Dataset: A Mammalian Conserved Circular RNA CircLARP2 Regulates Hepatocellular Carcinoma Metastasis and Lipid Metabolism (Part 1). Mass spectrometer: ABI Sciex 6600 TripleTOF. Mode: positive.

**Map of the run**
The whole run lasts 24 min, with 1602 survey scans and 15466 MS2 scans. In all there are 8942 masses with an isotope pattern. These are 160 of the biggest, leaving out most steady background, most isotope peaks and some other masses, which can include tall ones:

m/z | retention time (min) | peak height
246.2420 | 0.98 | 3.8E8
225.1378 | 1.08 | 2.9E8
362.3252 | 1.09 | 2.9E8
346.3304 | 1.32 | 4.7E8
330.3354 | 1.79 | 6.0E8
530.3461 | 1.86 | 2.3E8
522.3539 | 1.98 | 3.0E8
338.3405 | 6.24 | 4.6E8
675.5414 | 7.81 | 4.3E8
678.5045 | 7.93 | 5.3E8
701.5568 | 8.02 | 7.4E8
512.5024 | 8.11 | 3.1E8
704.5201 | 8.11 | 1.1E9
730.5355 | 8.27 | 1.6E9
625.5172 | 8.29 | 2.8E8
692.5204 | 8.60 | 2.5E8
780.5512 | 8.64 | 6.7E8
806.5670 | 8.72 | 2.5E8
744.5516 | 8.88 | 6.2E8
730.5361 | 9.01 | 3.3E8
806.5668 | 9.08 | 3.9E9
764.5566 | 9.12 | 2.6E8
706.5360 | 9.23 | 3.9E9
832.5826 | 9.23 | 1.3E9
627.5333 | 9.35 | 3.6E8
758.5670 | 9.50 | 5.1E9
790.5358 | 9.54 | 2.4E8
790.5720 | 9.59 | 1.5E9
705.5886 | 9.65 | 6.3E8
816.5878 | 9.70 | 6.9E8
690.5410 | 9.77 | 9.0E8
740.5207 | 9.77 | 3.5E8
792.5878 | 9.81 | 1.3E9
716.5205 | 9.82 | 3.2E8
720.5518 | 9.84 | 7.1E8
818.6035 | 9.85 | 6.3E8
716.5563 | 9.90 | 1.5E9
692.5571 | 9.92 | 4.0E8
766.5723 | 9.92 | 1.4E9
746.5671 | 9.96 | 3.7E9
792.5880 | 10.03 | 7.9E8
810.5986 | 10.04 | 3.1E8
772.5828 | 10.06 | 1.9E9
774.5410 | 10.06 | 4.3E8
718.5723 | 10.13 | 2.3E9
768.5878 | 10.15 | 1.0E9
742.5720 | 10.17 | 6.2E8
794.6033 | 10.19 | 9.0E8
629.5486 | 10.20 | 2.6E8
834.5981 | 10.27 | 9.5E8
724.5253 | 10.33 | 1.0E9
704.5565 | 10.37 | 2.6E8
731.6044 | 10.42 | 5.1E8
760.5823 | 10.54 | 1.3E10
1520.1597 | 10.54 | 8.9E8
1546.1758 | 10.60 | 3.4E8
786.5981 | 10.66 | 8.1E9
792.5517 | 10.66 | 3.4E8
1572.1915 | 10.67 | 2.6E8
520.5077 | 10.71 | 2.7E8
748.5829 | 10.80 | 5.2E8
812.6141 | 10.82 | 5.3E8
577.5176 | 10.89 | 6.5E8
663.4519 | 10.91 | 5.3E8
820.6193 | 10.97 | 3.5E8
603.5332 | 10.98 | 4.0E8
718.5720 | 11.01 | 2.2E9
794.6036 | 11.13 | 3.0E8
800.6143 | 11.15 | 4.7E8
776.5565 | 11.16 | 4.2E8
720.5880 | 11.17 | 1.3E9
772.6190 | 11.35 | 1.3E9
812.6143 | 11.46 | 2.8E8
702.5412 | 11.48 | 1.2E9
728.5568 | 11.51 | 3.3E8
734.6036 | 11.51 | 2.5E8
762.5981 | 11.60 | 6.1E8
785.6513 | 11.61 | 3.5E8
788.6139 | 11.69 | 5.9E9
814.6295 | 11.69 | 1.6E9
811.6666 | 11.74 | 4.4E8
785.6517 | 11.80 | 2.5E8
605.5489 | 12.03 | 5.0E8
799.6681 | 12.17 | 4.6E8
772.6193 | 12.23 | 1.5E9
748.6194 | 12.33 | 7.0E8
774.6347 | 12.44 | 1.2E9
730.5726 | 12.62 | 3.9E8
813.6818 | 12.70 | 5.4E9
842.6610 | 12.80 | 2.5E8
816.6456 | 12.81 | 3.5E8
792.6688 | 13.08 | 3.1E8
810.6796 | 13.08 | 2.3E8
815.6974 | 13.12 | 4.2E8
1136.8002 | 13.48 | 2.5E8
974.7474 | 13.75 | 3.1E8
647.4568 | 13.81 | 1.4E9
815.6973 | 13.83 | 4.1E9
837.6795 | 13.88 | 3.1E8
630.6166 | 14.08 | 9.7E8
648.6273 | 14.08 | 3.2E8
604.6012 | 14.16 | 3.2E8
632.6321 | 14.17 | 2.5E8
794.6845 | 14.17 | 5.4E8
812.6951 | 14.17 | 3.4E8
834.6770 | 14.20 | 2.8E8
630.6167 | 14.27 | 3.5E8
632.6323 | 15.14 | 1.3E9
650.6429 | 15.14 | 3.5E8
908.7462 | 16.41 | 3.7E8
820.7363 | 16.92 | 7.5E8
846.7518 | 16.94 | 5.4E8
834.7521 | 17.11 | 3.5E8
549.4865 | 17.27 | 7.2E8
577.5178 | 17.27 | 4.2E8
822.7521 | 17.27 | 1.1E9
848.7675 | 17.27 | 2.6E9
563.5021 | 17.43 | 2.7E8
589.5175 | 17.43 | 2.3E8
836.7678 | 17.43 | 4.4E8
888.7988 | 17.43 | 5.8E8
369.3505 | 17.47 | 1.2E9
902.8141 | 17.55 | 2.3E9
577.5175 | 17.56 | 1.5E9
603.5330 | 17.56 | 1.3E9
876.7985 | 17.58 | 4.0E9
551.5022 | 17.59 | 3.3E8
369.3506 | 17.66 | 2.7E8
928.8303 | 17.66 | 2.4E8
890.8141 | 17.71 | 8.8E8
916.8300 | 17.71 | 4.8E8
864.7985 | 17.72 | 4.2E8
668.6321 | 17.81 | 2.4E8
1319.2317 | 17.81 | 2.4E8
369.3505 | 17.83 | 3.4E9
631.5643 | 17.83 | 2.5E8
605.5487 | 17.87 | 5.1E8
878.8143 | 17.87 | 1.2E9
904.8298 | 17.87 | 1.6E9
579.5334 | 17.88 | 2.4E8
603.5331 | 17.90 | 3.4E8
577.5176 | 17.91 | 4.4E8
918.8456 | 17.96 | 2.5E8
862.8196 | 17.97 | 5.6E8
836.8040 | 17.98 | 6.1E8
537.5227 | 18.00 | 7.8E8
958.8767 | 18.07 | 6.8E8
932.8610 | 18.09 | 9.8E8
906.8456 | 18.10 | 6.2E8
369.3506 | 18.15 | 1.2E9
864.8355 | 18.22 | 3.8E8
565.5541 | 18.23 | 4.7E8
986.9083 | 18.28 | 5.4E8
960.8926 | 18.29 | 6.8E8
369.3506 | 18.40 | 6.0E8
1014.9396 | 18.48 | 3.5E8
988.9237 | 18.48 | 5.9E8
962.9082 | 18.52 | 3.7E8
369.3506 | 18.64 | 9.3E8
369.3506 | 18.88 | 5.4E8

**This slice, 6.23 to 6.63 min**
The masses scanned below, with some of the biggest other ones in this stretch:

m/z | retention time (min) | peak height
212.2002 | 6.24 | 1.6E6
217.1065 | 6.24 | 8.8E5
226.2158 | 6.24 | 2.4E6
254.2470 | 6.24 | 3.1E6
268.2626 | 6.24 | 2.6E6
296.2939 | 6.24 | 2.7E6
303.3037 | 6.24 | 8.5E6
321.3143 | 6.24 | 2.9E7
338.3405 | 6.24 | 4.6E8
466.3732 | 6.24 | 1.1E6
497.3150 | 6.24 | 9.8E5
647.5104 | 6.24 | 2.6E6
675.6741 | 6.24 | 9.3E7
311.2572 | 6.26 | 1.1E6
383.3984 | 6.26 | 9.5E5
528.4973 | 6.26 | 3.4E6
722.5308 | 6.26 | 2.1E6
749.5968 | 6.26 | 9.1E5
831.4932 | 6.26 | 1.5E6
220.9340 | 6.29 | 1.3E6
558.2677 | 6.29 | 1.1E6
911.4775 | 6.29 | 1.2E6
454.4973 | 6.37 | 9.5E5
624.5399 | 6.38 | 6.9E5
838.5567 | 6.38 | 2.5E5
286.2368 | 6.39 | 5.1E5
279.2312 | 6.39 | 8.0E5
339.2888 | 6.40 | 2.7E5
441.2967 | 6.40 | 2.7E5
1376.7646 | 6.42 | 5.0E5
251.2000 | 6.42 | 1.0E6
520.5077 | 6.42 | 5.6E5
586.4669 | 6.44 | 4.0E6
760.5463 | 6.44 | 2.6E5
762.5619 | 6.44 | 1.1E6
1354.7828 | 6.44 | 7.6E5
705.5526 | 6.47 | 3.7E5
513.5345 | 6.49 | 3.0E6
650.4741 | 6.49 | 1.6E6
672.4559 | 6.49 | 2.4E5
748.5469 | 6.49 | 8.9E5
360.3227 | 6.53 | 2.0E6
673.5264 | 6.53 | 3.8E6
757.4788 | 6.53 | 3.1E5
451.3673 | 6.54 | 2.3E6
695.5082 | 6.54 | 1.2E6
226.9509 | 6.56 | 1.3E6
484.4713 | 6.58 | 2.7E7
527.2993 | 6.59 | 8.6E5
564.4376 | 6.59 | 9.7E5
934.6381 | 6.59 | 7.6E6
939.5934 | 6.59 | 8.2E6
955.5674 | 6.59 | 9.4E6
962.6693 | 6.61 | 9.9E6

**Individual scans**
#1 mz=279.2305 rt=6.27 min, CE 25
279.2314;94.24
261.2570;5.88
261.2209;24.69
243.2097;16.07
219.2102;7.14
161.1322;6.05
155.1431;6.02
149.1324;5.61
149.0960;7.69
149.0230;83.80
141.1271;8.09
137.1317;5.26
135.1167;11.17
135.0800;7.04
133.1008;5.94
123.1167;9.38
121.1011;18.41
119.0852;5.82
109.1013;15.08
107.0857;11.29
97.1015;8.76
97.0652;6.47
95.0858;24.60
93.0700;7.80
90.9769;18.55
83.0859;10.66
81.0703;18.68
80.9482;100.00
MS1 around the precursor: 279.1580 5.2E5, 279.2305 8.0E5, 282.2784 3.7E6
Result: The ion is C18H31O2+.

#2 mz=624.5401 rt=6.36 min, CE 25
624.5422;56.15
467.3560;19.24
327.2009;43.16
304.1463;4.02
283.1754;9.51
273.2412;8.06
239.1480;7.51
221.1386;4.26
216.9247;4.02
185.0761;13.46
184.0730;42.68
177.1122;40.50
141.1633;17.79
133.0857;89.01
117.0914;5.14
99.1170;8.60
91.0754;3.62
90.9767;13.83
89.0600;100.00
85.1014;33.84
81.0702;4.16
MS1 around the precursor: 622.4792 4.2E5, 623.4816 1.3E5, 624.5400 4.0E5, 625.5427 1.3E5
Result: Fragments with one fitting formula: 141.1633 C10H21+, 133.0857 C6H13O3+, 117.0914 C6H13O2+, 99.1170 C7H15+, 89.0600 C4H9O2+, 85.1014 C6H13+.

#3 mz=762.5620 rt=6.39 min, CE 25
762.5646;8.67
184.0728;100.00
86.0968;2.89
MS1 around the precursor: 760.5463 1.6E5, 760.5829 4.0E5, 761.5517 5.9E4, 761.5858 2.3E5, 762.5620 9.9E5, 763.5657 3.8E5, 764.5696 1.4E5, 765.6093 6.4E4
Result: A weak lead: PC 33:1;O, C41H81NO9P, [M]+. Confidence 0.87.
Fragment ions: 184.0728 = C5H15NO4P+; 762.5646 = C41H81NO9P+ (precursor)

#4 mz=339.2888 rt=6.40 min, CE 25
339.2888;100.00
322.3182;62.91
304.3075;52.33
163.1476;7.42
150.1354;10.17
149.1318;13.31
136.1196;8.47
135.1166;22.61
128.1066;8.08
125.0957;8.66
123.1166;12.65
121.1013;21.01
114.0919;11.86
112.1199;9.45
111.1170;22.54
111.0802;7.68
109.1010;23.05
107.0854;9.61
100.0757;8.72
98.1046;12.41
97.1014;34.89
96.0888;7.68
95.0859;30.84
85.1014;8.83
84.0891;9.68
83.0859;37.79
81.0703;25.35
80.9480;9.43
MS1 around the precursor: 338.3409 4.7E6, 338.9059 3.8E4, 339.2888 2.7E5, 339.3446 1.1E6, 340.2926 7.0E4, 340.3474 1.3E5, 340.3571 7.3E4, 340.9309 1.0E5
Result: The ion is C21H39O3+. Confidence 1.00. Class: Glycerolipids. The spectrum may be mixed.
Fragment ions: 81.0703 = C6H9+; 83.0859 = C6H11+; 85.1014 = C6H13+; 95.0859 = C7H11+; 97.1014 = C7H13+; 107.0854 = C8H11+; 109.1010 = C8H13+; 111.0802 = C7H11O+; 111.1170 = C8H15+; 121.1013 = C9H13+; 123.1166 = C9H15+; 125.0957 = C8H13O+; 135.1166 = C10H15+; 149.1318 = C11H17+ (loss of C10H22O3); 163.1476 = C12H19+ (loss of C9H20O3); 339.2888 = C21H39O3+ (precursor)

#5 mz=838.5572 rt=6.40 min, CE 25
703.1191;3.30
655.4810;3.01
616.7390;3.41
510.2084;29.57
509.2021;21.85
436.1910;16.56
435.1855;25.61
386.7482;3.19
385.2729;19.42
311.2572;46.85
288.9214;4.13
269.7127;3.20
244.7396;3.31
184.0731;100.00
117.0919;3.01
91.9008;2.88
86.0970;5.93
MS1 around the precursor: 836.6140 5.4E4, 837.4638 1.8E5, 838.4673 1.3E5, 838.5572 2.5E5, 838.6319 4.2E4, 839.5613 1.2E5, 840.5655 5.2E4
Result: Best ion formula, uncertain: C46H81NO10P+. Confidence 0.64.
Fragment ions: 86.0970 = C5H12N+; 184.0731 = C5H15NO4P+; 311.2572 = C19H35O3+; 385.2729 = C25H37O3+

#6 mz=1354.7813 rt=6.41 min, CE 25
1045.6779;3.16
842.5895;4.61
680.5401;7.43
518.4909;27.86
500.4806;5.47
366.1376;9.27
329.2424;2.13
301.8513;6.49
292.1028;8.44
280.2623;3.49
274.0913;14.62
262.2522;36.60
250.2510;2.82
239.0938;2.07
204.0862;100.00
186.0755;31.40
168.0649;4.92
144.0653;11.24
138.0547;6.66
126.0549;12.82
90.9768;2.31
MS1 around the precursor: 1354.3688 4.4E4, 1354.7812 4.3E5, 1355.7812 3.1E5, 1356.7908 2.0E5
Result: C65H116N3O26+; most likely C65H115N3O26 as [M+H]+. No structure assigned. Confidence 0.84.
Fragment ions: 126.0549 = C6H8NO2+; 138.0547 = C7H8NO2+; 144.0653 = C6H10NO3+; 168.0649 = C8H10NO3+; 186.0755 = C8H12NO4+; 204.0862 = C8H14NO5+; 262.2522 = C18H32N+; 274.0913 = C11H16NO7+; 292.1028 = C11H18NO8+; 518.4909 = C29H64N3O4+; 842.5895 = C48H80N3O9+

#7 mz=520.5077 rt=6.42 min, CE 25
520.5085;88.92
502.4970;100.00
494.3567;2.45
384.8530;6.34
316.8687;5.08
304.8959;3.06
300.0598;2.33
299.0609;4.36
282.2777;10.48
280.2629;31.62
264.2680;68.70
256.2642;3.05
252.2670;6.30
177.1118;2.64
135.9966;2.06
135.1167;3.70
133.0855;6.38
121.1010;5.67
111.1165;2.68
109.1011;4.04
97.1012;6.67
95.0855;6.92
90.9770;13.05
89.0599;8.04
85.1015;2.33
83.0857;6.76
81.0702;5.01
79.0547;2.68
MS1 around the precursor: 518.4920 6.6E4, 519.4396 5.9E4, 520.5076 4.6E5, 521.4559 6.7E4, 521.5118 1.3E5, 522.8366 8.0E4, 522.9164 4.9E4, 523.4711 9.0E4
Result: ceramide; Cer 18:1;O2/16:0; C34H67NO3; [M+H-H2O]+.
Fragment ions: 81.0702 = C6H9+; 83.0857 = C6H11+; 95.0855 = C7H11+; 97.1012 = C7H13+; 109.1011 = C8H13+; 121.1010 = C9H13+; 264.2680 = C18H34N+; 280.2629 = C18H34NO+; 502.4970 = C34H64NO+ (loss of H2O); 520.5085 = C34H66NO2+ (precursor)

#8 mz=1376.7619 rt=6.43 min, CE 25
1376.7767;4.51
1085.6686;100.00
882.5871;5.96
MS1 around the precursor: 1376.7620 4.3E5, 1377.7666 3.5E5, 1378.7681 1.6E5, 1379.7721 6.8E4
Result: Elutes with scan 6, and the two masses fit one molecule, C65H115N3O26, as [M+H]+ there and [M+Na]+ here. That would make the ion C65H115N3NaO26+.
Fragment ions: 882.5871 = C41H85N3NaO15+; 1376.7767 = C65H115N3NaO26+ (precursor)

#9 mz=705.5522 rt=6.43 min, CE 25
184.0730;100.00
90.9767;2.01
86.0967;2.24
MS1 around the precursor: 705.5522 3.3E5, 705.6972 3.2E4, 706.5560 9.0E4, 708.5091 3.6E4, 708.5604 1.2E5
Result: C38H78N2O7P+; most likely C38H77N2O7P as [M+H]+. No structure assigned. Confidence 0.74.
Fragment ions: 184.0730 = C5H15NO4P+

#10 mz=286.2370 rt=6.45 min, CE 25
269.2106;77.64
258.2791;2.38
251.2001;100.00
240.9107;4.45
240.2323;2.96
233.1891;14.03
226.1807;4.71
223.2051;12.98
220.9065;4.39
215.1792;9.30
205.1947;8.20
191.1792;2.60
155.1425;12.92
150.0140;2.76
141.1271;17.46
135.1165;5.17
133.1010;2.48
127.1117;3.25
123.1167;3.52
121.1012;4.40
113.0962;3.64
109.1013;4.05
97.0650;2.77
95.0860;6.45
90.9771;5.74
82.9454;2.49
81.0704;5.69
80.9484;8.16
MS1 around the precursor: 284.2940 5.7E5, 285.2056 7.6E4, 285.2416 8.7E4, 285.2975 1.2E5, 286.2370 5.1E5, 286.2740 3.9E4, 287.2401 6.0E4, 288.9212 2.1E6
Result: C16H32NO3+; most likely C16H28O3 as [M+NH4]+. No structure assigned. Confidence 0.85.
Fragment ions: 81.0704 = C6H9+; 95.0860 = C7H11+ (loss of C9H21NO3); 109.1013 = C8H13+ (loss of C8H19NO3); 121.1012 = C9H13+; 135.1165 = C10H15+; 141.1271 = C9H17O+ (loss of C7H15NO2); 155.1425 = C10H19O+ (loss of C6H13NO2); 205.1947 = C15H25+; 215.1792 = C16H23+; 223.2051 = C15H27O+ (loss of CH5NO2); 226.1807 = C13H24NO2+ (loss of C3H8O); 233.1891 = C16H25O+ (loss of 2 H2O + NH3); 251.2001 = C16H27O2+ (loss of H2O + NH3); 269.2106 = C16H29O3+ (loss of NH3)

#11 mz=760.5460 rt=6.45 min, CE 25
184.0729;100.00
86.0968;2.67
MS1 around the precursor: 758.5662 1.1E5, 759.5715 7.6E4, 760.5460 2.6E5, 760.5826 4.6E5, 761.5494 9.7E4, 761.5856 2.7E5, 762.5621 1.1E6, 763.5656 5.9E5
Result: Best ion formula, uncertain: C41H79NO9P+. The spectrum may be mixed.
Fragment ions: 184.0729 = C5H15NO4P+

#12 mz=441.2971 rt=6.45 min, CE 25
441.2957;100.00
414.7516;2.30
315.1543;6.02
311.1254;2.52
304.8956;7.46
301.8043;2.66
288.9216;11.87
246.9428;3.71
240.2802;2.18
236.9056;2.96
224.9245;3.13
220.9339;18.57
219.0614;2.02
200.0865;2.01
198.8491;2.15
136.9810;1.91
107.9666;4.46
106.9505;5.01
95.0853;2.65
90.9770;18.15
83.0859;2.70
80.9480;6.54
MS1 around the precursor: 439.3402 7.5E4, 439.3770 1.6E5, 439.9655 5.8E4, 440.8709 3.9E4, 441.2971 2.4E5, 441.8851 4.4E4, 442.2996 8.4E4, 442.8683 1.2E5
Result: The ion is C26H42NaO4+. This ion alone may not settle the call.

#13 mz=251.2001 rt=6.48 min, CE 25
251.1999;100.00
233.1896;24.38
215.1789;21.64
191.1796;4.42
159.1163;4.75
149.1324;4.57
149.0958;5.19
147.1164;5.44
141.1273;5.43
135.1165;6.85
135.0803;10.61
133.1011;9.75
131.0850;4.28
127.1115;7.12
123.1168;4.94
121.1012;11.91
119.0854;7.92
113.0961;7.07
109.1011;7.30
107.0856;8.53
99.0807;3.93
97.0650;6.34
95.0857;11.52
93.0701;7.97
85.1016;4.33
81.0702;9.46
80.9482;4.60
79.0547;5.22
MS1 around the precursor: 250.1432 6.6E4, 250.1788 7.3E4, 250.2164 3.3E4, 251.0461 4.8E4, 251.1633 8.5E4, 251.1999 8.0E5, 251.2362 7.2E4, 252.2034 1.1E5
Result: The ion is C16H27O2+. Confidence 1.00.
Fragment ions: 79.0547 = C6H7+ (loss of C10H20O2); 81.0702 = C6H9+ (loss of C10H18O2); 85.1016 = C6H13+ (loss of C10H14O2); 93.0701 = C7H9+ (loss of C9H18O2); 95.0857 = C7H11+ (loss of C9H16O2); 97.0650 = C6H9O+ (loss of C10H18O); 99.0807 = C6H11O+ (loss of C10H16O); 107.0856 = C8H11+ (loss of C8H16O2); 109.1011 = C8H13+ (loss of C8H14O2); 113.0961 = C7H13O+ (loss of C9H14O); 119.0854 = C9H11+ (loss of C7H16O2); 121.1012 = C9H13+ (loss of C7H14O2); 123.1168 = C9H15+ (loss of C7H12O2); 127.1115 = C8H15O+ (loss of C8H12O); 131.0850 = C10H11+; 133.1011 = C10H13+ (loss of C6H14O2); 135.0803 = C9H11O+ (loss of C7H16O); 135.1165 = C10H15+ (loss of C6H12O2); 141.1273 = C9H17O+ (loss of C7H10O); 147.1164 = C11H15+ (loss of C5H12O2); 149.0958 = C10H13O+ (loss of C6H14O); 149.1324 = C11H17+ (loss of C5H10O2); 191.1796 = C14H23+ (loss of C2H4O2); 215.1789 = C16H23+ (loss of 2 H2O); 233.1896 = C16H25O+ (loss of H2O); 251.1999 = C16H27O2+ (precursor)

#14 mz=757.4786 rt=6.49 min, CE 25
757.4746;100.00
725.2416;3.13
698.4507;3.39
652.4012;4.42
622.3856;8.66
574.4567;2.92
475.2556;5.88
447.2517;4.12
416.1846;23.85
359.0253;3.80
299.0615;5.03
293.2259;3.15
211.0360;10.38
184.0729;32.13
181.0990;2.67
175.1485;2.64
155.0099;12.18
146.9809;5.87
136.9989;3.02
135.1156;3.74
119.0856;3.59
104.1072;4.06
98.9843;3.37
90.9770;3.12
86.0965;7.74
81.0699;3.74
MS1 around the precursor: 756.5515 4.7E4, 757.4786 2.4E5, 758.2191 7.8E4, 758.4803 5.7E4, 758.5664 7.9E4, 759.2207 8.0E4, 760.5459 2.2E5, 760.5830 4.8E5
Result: Fragments with one fitting formula: 119.0856 C9H11+, 104.1072 C5H14NO+, 86.0965 C5H12N+, 81.0699 C6H9+.

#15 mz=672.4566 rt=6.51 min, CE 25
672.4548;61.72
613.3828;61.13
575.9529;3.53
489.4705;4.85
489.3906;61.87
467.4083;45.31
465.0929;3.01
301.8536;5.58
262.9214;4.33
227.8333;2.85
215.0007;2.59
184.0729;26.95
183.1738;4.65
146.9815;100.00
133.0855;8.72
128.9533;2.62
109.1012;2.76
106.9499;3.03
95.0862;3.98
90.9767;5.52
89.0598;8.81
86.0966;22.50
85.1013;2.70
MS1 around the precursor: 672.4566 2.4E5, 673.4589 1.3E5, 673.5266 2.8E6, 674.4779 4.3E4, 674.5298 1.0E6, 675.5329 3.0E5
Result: Lipid PC 26:0 (C34H68NO8P, [M+Na]+); chains and positions are not fixed. Confidence 0.91.
Fragment ions: 86.0966 = C5H12N+; 146.9815 = C2H5NaO4P+; 183.1738 = C12H23O+; 489.3906 = C29H54NaO4+ (loss of C5H14NO4P); 613.3828 = C31H59NaO8P+ (loss of C3H9N); 672.4548 = C34H68NNaO8P+ (precursor)

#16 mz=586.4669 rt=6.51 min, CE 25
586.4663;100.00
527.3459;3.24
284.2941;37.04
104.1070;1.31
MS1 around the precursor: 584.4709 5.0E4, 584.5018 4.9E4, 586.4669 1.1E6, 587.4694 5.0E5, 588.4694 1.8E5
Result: Tentative formulas, best first: C33H64NO7+, score 0.88. The first would be C33H63NO7 as [M+H]+.

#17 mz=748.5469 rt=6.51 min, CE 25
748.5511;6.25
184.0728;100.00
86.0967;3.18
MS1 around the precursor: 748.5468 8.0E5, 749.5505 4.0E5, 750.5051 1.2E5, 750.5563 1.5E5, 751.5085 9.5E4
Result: A weak lead: PC 32:1;O, C40H78NO9P, [M+H]+. Confidence 0.80.
Fragment ions: 184.0728 = C5H15NO4P+; 748.5511 = C40H79NO9P+ (precursor)

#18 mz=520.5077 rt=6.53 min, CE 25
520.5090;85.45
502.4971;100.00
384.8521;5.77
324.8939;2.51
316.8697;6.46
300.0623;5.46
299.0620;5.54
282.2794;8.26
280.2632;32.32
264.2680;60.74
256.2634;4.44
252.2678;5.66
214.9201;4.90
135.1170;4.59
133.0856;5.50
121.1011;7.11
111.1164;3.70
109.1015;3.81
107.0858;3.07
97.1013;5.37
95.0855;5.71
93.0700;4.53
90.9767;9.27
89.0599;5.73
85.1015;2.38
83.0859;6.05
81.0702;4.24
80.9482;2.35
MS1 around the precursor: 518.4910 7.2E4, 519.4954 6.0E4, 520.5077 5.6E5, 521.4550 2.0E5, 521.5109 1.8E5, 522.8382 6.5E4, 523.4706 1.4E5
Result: Fragments are those of a ceramide. Mass fits Cer 18:1;O2/16:0, C34H67NO3, as [M+H-H2O]+.
Fragment ions: 81.0702 = C6H9+; 83.0859 = C6H11+; 93.0700 = C7H9+; 95.0855 = C7H11+; 97.1013 = C7H13+; 121.1011 = C9H13+; 135.1170 = C10H15+; 252.2678 = C17H34N+; 256.2634 = C16H34NO+; 264.2680 = C18H34N+; 280.2632 = C18H34NO+; 282.2794 = C18H36NO+; 502.4971 = C34H64NO+ (loss of H2O); 520.5090 = C34H66NO2+ (precursor)

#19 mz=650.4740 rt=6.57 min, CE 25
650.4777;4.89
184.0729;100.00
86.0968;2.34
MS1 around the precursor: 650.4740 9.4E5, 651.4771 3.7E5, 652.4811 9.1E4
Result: Appears at about the same time as scan 15, and the two masses fit one molecule, C34H68NO8P, as [M+Na]+ there and [M+H]+ here. That would make the ion C34H69NO8P+.
Fragment ions: 184.0729 = C5H15NO4P+; 650.4777 = C34H69NO8P+ (precursor)

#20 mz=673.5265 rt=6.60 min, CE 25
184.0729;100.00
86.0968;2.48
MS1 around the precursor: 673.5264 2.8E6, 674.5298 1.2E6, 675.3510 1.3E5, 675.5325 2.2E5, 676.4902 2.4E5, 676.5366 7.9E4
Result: C37H74N2O6P+; most likely C37H73N2O6P as [M+H]+. No structure assigned. Confidence 1.00. Class: Sphingolipids.
Fragment ions: 184.0729 = C5H15NO4P+

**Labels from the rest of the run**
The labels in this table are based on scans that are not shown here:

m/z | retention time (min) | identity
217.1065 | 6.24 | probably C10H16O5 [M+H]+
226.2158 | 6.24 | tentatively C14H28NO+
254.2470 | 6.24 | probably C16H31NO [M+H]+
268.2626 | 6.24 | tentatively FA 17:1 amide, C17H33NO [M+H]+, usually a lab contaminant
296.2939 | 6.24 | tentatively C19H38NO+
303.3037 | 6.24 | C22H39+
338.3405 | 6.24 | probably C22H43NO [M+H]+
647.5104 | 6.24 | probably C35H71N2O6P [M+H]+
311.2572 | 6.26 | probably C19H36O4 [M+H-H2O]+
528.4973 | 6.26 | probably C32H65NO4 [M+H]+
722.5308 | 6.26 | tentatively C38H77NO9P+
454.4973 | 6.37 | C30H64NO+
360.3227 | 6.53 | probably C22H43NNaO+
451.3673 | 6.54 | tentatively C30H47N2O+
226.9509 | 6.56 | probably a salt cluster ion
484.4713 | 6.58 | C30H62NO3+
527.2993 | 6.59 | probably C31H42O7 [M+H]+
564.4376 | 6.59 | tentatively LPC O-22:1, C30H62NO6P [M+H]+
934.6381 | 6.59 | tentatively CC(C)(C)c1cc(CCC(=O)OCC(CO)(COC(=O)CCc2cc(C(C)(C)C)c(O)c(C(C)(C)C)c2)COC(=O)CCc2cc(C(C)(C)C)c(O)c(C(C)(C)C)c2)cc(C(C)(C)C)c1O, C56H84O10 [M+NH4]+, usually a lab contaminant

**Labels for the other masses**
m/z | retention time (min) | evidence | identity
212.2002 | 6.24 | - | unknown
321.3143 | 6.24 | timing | probably [M+H-NH3]+ of the molecule that gives 338.3405 (C22H43NO)
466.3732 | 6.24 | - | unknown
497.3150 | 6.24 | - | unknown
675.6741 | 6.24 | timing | probably [2M+H]+ of the molecule that gives 338.3405 (C22H43NO)
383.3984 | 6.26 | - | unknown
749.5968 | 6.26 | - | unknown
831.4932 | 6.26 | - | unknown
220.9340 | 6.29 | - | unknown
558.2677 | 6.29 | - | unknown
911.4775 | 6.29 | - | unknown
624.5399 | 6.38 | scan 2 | unknown
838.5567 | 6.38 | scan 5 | tentatively C46H81NO10P+
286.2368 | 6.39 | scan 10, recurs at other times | probably C16H28O3 [M+NH4]+ (perhaps background, or a peak's tail)
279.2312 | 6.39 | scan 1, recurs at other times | probably C18H31O2+ (perhaps background, or a peak's tail)
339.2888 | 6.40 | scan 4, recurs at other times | C21H39O3+ (the spectrum may be mixed) (perhaps background, or a peak's tail)
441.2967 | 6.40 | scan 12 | probably C26H42NaO4+
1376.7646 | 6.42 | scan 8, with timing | probably [M+Na]+ of the molecule that gives 1354.7828 (C65H115N3O26)
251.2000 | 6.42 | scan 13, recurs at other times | C16H27O2+ (perhaps background, or a peak's tail)
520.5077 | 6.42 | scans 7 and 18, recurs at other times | Cer 18:1;O2/16:0, C34H67NO3 [M+H-H2O]+ (perhaps background, or a peak's tail)
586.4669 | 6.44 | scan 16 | unknown
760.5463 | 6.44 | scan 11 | tentatively C41H79NO9P+ (the spectrum may be mixed)
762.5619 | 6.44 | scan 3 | tentatively PC 33:1;O, C41H81NO9P [M]+
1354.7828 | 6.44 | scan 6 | probably C65H115N3O26 [M+H]+
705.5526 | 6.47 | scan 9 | probably C38H77N2O7P [M+H]+
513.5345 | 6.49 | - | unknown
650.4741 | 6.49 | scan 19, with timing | probably [M+H]+ of the molecule that gives 672.4559 (PC 26:0)
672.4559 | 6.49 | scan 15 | PC 26:0, C34H68NO8P [M+Na]+
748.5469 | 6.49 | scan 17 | tentatively PC 32:1;O, C40H78NO9P [M+H]+
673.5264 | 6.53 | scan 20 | probably C37H73N2O6P [M+H]+
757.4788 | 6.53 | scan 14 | unknown
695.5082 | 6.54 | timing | probably [M+Na]+ of the molecule that gives 673.5264 (C37H73N2O6P)
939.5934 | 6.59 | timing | probably [M+Na]+ of the molecule that gives 934.6381 (C56H84O10), usually a lab contaminant
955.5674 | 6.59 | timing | probably [M+K]+ of the molecule that gives 934.6381 (C56H84O10), usually a lab contaminant
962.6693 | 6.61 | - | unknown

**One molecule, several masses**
- At 6.24 min, 3 masses probably come from one molecule, C22H43NO: 338.3405 [M+H]+, 675.6741 [2M+H]+ and 321.3143 [M+H-NH3]+.
- At 6.44 min, 2 masses probably come from one molecule, C65H115N3O26: 1354.7828 [M+H]+ and 1376.7646 [M+Na]+.
- At 6.49 min, 2 masses probably come from one molecule, PC 26:0 (C34H68NO8P): 672.4559 [M+Na]+ and 650.4741 [M+H]+.
- At 6.53 min, 2 masses probably come from one molecule, C37H73N2O6P: 673.5264 [M+H]+ and 695.5082 [M+Na]+.
- At 6.59 min, 3 masses probably come from one molecule, tentatively CC(C)(C)c1cc(CCC(=O)OCC(CO)(COC(=O)CCc2cc(C(C)(C)C)c(O)c(C(C)(C)C)c2)COC(=O)CCc2cc(C(C)(C)C)c(O)c(C(C)(C)C)c2)cc(C(C)(C)C)c1O (C56H84O10), usually a lab contaminant: 934.6381 [M+NH4]+, 939.5934 [M+Na]+ and 955.5674 [M+K]+.